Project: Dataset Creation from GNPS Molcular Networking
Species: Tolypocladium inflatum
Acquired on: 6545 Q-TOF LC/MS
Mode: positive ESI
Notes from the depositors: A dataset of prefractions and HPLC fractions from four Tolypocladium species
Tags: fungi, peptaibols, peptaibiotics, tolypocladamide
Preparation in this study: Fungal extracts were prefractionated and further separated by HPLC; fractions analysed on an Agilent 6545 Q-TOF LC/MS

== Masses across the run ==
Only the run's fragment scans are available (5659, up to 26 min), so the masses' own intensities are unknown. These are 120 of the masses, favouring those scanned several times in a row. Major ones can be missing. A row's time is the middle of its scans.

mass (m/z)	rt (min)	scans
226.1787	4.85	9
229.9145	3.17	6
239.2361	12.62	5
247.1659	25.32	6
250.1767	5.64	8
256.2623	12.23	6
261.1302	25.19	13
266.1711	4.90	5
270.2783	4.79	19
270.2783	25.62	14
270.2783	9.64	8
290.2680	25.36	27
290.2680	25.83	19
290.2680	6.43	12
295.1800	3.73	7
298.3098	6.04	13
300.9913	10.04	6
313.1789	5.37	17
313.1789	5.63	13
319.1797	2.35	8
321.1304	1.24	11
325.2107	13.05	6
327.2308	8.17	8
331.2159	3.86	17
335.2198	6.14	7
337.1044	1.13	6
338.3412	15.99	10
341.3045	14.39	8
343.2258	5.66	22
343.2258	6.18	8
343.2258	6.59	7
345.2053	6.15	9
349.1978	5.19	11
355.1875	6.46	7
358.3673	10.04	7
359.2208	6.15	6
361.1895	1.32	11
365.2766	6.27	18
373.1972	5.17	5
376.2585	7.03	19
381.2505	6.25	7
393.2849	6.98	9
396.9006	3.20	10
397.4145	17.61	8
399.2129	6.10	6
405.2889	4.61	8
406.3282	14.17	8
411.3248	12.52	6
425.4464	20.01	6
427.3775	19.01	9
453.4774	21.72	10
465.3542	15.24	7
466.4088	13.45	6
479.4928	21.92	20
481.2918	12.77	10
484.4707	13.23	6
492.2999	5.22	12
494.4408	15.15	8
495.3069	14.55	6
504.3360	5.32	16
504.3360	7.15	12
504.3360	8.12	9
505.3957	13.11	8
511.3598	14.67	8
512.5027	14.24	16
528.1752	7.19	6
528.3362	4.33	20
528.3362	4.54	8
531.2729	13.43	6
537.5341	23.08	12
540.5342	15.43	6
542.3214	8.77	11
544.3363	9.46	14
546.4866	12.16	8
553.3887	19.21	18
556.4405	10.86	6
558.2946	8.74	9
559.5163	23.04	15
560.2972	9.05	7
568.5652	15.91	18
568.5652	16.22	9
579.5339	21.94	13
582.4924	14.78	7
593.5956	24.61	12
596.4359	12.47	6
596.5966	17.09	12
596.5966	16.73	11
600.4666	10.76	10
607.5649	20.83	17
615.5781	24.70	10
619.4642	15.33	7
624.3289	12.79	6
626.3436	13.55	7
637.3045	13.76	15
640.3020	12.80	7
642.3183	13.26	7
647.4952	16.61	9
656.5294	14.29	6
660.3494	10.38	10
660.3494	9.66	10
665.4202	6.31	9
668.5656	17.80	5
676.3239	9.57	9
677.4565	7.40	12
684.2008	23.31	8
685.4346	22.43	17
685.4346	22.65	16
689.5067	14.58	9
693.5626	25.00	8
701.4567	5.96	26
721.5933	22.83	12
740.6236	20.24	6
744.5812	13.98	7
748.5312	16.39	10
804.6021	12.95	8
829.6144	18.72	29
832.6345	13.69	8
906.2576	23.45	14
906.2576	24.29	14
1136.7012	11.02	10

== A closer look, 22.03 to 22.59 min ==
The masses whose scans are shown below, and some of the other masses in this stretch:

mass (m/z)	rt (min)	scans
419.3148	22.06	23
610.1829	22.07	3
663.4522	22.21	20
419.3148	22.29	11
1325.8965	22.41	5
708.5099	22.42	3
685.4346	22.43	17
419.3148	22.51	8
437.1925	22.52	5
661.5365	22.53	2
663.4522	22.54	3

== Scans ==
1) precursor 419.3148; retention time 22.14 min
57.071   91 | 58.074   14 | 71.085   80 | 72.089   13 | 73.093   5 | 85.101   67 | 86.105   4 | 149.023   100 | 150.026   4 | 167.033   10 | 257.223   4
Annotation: [M+H]+, C26H42O4, CC(C)CCCCCCOC(=O)c1ccccc1C(=O)OCCCCCCC(C)C, Diisononyl phthalate [level 2] Regioisomers cannot be ruled out by MS2.
Assigned peaks: 57.071 = C4H9+ | 71.085 = C5H11+ | 85.101 = C6H13+ | 149.023 = C8H5O3+

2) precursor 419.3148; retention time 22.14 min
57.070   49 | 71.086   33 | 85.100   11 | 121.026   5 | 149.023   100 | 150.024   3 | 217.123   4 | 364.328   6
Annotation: C26H42O4, seen as [M+H]+. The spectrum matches Diisononyl phthalate, C(CCCCCOC(=O)c1ccccc1C(=O)OCCCCCCC(C)C)C(C)C (MSI level 2). A positional isomer or stereoisomer could give the same spectrum.
Assigned peaks: 57.070 = C4H9+ | 71.086 = C5H11+ | 149.023 = C8H5O3+

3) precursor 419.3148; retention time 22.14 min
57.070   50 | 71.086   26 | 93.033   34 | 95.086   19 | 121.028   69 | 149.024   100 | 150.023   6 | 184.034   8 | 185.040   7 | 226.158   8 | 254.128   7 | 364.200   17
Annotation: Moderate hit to Diisononyl phthalate, CC(C)CCCCCCOC(=O)c1ccccc1C(=O)OCCCCCCC(C)C; C26H42O4 as [M+H]+. The formula is firmer than the structure.
Assigned peaks: 57.070 = C4H9+ | 71.086 = C5H11+ | 93.033 = C6H5O+ | 121.028 = C7H5O2+ | 149.024 = C8H5O3+

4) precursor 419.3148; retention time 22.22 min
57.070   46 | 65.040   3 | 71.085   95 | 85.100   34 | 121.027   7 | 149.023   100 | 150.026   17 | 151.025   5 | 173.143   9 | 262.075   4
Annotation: Putatively Diisononyl phthalate (C26H42O4, [M+H]+): CC(C)CCCCCCOC(=O)c1ccccc1C(=O)OCCCCCCC(C)C Isomers are not excluded.
Assigned peaks: 57.070 = C4H9+ | 71.085 = C5H11+ | 85.100 = C6H13+ | 149.023 = C8H5O3+

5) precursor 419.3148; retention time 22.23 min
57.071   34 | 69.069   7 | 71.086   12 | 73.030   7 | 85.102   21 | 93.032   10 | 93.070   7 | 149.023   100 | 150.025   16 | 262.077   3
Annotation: Formula C26H42O4, ion [M+H]+. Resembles Diisononyl phthalate (CC(C)CCCCCCOC(=O)c1ccccc1C(=O)OCCCCCCC(C)C) but not peak for peak; possibly an isomer.
Assigned peaks: 57.071 = C4H9+ | 71.086 = C5H11+ | 85.102 = C6H13+ | 149.023 = C8H5O3+

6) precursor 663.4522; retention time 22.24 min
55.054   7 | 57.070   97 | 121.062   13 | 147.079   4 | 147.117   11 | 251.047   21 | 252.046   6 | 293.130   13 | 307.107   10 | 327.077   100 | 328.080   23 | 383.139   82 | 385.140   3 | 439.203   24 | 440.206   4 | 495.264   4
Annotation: Ion C42H64O4P+, likely [M+H]+ of C42H63O4P; structure open. Class: Organic phosphoric acids and derivatives.
Assigned peaks: 55.054 = C4H7+ | 57.070 = C4H9+ | 147.117 = C11H15+ | 251.047 = C12H12O4P+ | 293.130 = C16H22O3P+ | 327.077 = C18H16O4P+ | 439.203 = C26H32O4P+
Chance of each structure for C42H63O4P [M+H]+: 46% Tris(2,4-di-tert-butylphenyl)phosphate, CC(C)(C)c1ccc(OP(=O)(Oc2ccc(C(C)(C)C)cc2C(C)(C)C)Oc2ccc(C(C)(C)C)cc2C(C)(C)C)c(C(C)(C)C)c1 | 5% tris[2-(2,4,4-trimethylpentan-2-yl)phenyl] phosphate, CC(C)(C)CC(C)(C)c1ccccc1OP(=O)(Oc1ccccc1C(C)(C)CC(C)(C)C)Oc1ccccc1C(C)(C)CC(C)(C)C | 49% none of these

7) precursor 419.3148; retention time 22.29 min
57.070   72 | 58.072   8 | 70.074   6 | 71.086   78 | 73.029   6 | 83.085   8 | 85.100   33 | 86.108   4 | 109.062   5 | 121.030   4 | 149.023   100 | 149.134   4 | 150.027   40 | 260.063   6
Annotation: Level 2: Diisononyl phthalate | C26H42O4 | [M+H]+ | CC(C)CCCCCCOC(=O)c1ccccc1C(=O)OCCCCCCC(C)C The isomer Maxacalcitol (C=C1C(=CC=C2CCCC3(C)C2CCC3C(C)OCCC(C)(C)O)CC(O)CC1O) fits about as well.
Assigned peaks: 57.070 = C4H9+ | 71.086 = C5H11+ | 85.100 = C6H13+ | 149.023 = C8H5O3+

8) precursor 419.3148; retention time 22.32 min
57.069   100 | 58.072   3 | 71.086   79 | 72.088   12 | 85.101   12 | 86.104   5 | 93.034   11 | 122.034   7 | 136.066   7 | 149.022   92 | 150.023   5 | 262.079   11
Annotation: Neutral formula C26H42O4 ([M+H]+); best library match Diisononyl phthalate, SMILES c1(C(=O)OCCCCCCC(C)C)ccccc1C(=O)OCCCCCCC(C)C. A positional isomer or stereoisomer could give the same spectrum.
Assigned peaks: 57.069 = C4H9+ | 71.086 = C5H11+ | 85.101 = C6H13+ | 93.034 = C6H5O+

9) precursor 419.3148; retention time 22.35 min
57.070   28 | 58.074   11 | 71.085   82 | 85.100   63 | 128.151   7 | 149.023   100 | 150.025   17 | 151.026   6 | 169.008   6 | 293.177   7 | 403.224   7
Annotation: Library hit: Diisononyl phthalate; C26H42O4; [M+H]+; O=C(OCCCCCCC(C)C)c1ccccc1C(=O)OCCCCCCC(C)C. Ambiguous: Maxacalcitol (C=C1C(=CC=C2CCCC3(C)C2CCC3C(C)OCCC(C)(C)O)CC(O)CC1O) fits too.
Assigned peaks: 57.070 = C4H9+ | 71.085 = C5H11+ | 85.100 = C6H13+ | 149.023 = C8H5O3+

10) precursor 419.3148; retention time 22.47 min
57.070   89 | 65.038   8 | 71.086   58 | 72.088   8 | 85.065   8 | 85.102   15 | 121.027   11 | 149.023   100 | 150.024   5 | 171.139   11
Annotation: Diisononyl phthalate, C26H42O4, [M+H]+, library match (level 2). SMILES CC(C)CCCCCCOC(=O)c1ccccc1C(=O)OCCCCCCC(C)C Isomers are not excluded.
Assigned peaks: 57.070 = C4H9+ | 65.038 = C5H5+ | 71.086 = C5H11+ | 85.102 = C6H13+ | 149.023 = C8H5O3+

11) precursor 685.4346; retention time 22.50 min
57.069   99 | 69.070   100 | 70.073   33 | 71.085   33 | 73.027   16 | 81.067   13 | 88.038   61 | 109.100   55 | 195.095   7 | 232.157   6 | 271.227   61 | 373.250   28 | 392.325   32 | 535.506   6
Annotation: Ion C42H63NaO4P+, likely [M+Na]+ of C42H63O4P; structure open. Another ion of the same compound would help confirm this.
Assigned peaks: 57.069 = C4H9+ | 69.070 = C5H9+ | 71.085 = C5H11+

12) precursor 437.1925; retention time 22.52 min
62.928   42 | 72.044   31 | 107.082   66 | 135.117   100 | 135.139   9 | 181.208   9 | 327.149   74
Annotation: Tentative composition C24H30NaO6+. A better scan would help confirm this.
Assigned peaks: 135.117 = C10H15+
Chance of each structure for C24H30O6 [M+Na]+: 13% Estriol triacetate, CC(=O)Oc1ccc2c(c1)CCC1C2CCC2(C)C1CC(OC(C)=O)C2OC(C)=O | 87% none of these

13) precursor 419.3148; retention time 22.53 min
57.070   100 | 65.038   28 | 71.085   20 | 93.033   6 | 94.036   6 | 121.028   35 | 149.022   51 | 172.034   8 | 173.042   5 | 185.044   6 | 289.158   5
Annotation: Ion C26H43O4+, likely [M+H]+ of C26H42O4; structure open. A better scan would help confirm this.
Assigned peaks: 57.070 = C4H9+ | 65.038 = C5H5+ | 71.085 = C5H11+ | 93.033 = C6H5O+ | 121.028 = C7H5O2+

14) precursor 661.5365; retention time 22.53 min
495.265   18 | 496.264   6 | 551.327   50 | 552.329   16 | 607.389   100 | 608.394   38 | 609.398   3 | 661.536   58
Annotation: Tentative composition C39H74NaO6+. A better scan would help confirm this. Much of the strong signal is not assigned to this ion.

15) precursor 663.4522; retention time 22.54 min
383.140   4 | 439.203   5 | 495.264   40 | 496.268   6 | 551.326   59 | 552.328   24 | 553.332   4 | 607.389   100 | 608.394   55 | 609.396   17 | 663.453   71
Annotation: Ion formula C42H64O4P+; adduct and structure open. A better scan would help confirm this.

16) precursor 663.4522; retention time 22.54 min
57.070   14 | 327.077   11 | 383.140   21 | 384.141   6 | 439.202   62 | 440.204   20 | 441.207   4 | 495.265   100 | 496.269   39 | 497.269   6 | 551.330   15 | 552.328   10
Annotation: Likely Tris(2,4-di-tert-butylphenyl)phosphate, CC(C)(C)c1ccc(OP(=O)(Oc2ccc(C(C)(C)C)cc2C(C)(C)C)Oc2ccc(C(C)(C)C)cc2C(C)(C)C)c(C(C)(C)C)c1 (C42H63O4P, [M+H]+).
Assigned peaks: 57.070 = C4H9+ (piece *C(C)(C)C) | 383.140 = C22H24O4P+ | 495.265 = C30H40O4P+ (C12H24 lost) | 551.330 = C34H48O4P+ (C8H16 lost)
Chance of each structure for C42H63O4P [M+H]+: 82% Tris(2,4-di-tert-butylphenyl)phosphate, CC(C)(C)c1ccc(OP(=O)(Oc2ccc(C(C)(C)C)cc2C(C)(C)C)Oc2ccc(C(C)(C)C)cc2C(C)(C)C)c(C(C)(C)C)c1 | 18% none of these

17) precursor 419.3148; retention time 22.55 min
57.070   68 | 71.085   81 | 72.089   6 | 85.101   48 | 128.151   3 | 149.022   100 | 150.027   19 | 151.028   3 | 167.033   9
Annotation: By mass alone: 85.101 C6H13+, 71.085 C5H11+, 57.070 C4H9+.

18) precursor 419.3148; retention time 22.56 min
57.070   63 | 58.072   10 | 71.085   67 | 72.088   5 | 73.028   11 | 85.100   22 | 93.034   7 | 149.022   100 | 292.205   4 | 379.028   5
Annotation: Ion C26H43O4+, likely [M+H]+ of C26H42O4; structure open. A better scan would help confirm this.
Assigned peaks: 57.070 = C4H9+ | 71.085 = C5H11+ | 73.028 = C3H5O2+ | 93.034 = C6H5O+

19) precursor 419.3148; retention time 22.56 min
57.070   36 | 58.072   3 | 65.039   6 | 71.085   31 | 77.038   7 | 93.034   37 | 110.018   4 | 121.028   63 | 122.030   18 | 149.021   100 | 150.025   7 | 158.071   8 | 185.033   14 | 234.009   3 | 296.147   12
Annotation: Ion C26H43O4+, likely [M+H]+ of C26H42O4; structure open. A better scan would help confirm this.
Assigned peaks: 57.070 = C4H9+ | 65.039 = C5H5+ | 71.085 = C5H11+ | 77.038 = C6H5+ | 93.034 = C6H5O+ | 121.028 = C7H5O2+
Chance of each structure for C26H42O4 [M+H]+: 6% Diisononyl phthalate, CC(C)CCCCCCOC(=O)c1ccccc1C(=O)OCCCCCCC(C)C | 4% Octyl decyl phthalate, CCCCCCCCCCOC(=O)c1ccccc1C(=O)OCCCCCCCC | 3% Dinonyl phthalate, CCCCCCCCCOC(=O)c1ccccc1C(=O)OCCCCCCCCC | 87% none of these

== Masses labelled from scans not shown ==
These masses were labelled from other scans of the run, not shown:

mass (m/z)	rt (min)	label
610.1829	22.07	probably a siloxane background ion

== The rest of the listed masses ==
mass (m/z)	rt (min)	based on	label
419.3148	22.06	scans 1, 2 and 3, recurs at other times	putatively Diisononyl phthalate or an isomer, C26H42O4 [M+H]+, usually a lab contaminant (perhaps background, or a peak's tail)
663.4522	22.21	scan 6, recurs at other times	probably C42H63O4P [M+H]+ (perhaps background, or a peak's tail)
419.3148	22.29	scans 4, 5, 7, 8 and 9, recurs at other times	putatively Diisononyl phthalate or an isomer, C26H42O4 [M+H]+, usually a lab contaminant (perhaps background, or a peak's tail)
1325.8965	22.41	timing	probably [2M+H]+ of the molecule that gives 685.4346 (C42H63O4P)
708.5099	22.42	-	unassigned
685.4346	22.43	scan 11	probably C42H63O4P [M+Na]+
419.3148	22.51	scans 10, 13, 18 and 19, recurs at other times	putatively Diisononyl phthalate or an isomer, C26H42O4 [M+H]+, usually a lab contaminant (perhaps background, or a peak's tail)
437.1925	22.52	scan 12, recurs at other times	tentatively C24H30NaO6+ (perhaps background, or a peak's tail)
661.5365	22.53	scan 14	tentatively C39H74NaO6+ (the spectrum may be mixed)
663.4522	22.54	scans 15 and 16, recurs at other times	likely Tris(2,4-di-tert-butylphenyl)phosphate, C42H63O4P [M+H]+, usually a lab contaminant (perhaps background, or a peak's tail)

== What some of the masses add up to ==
- At 22.43 min, 2 masses probably come from one molecule, C42H63O4P: 685.4346 [M+Na]+ and 1325.8965 [2M+H]+.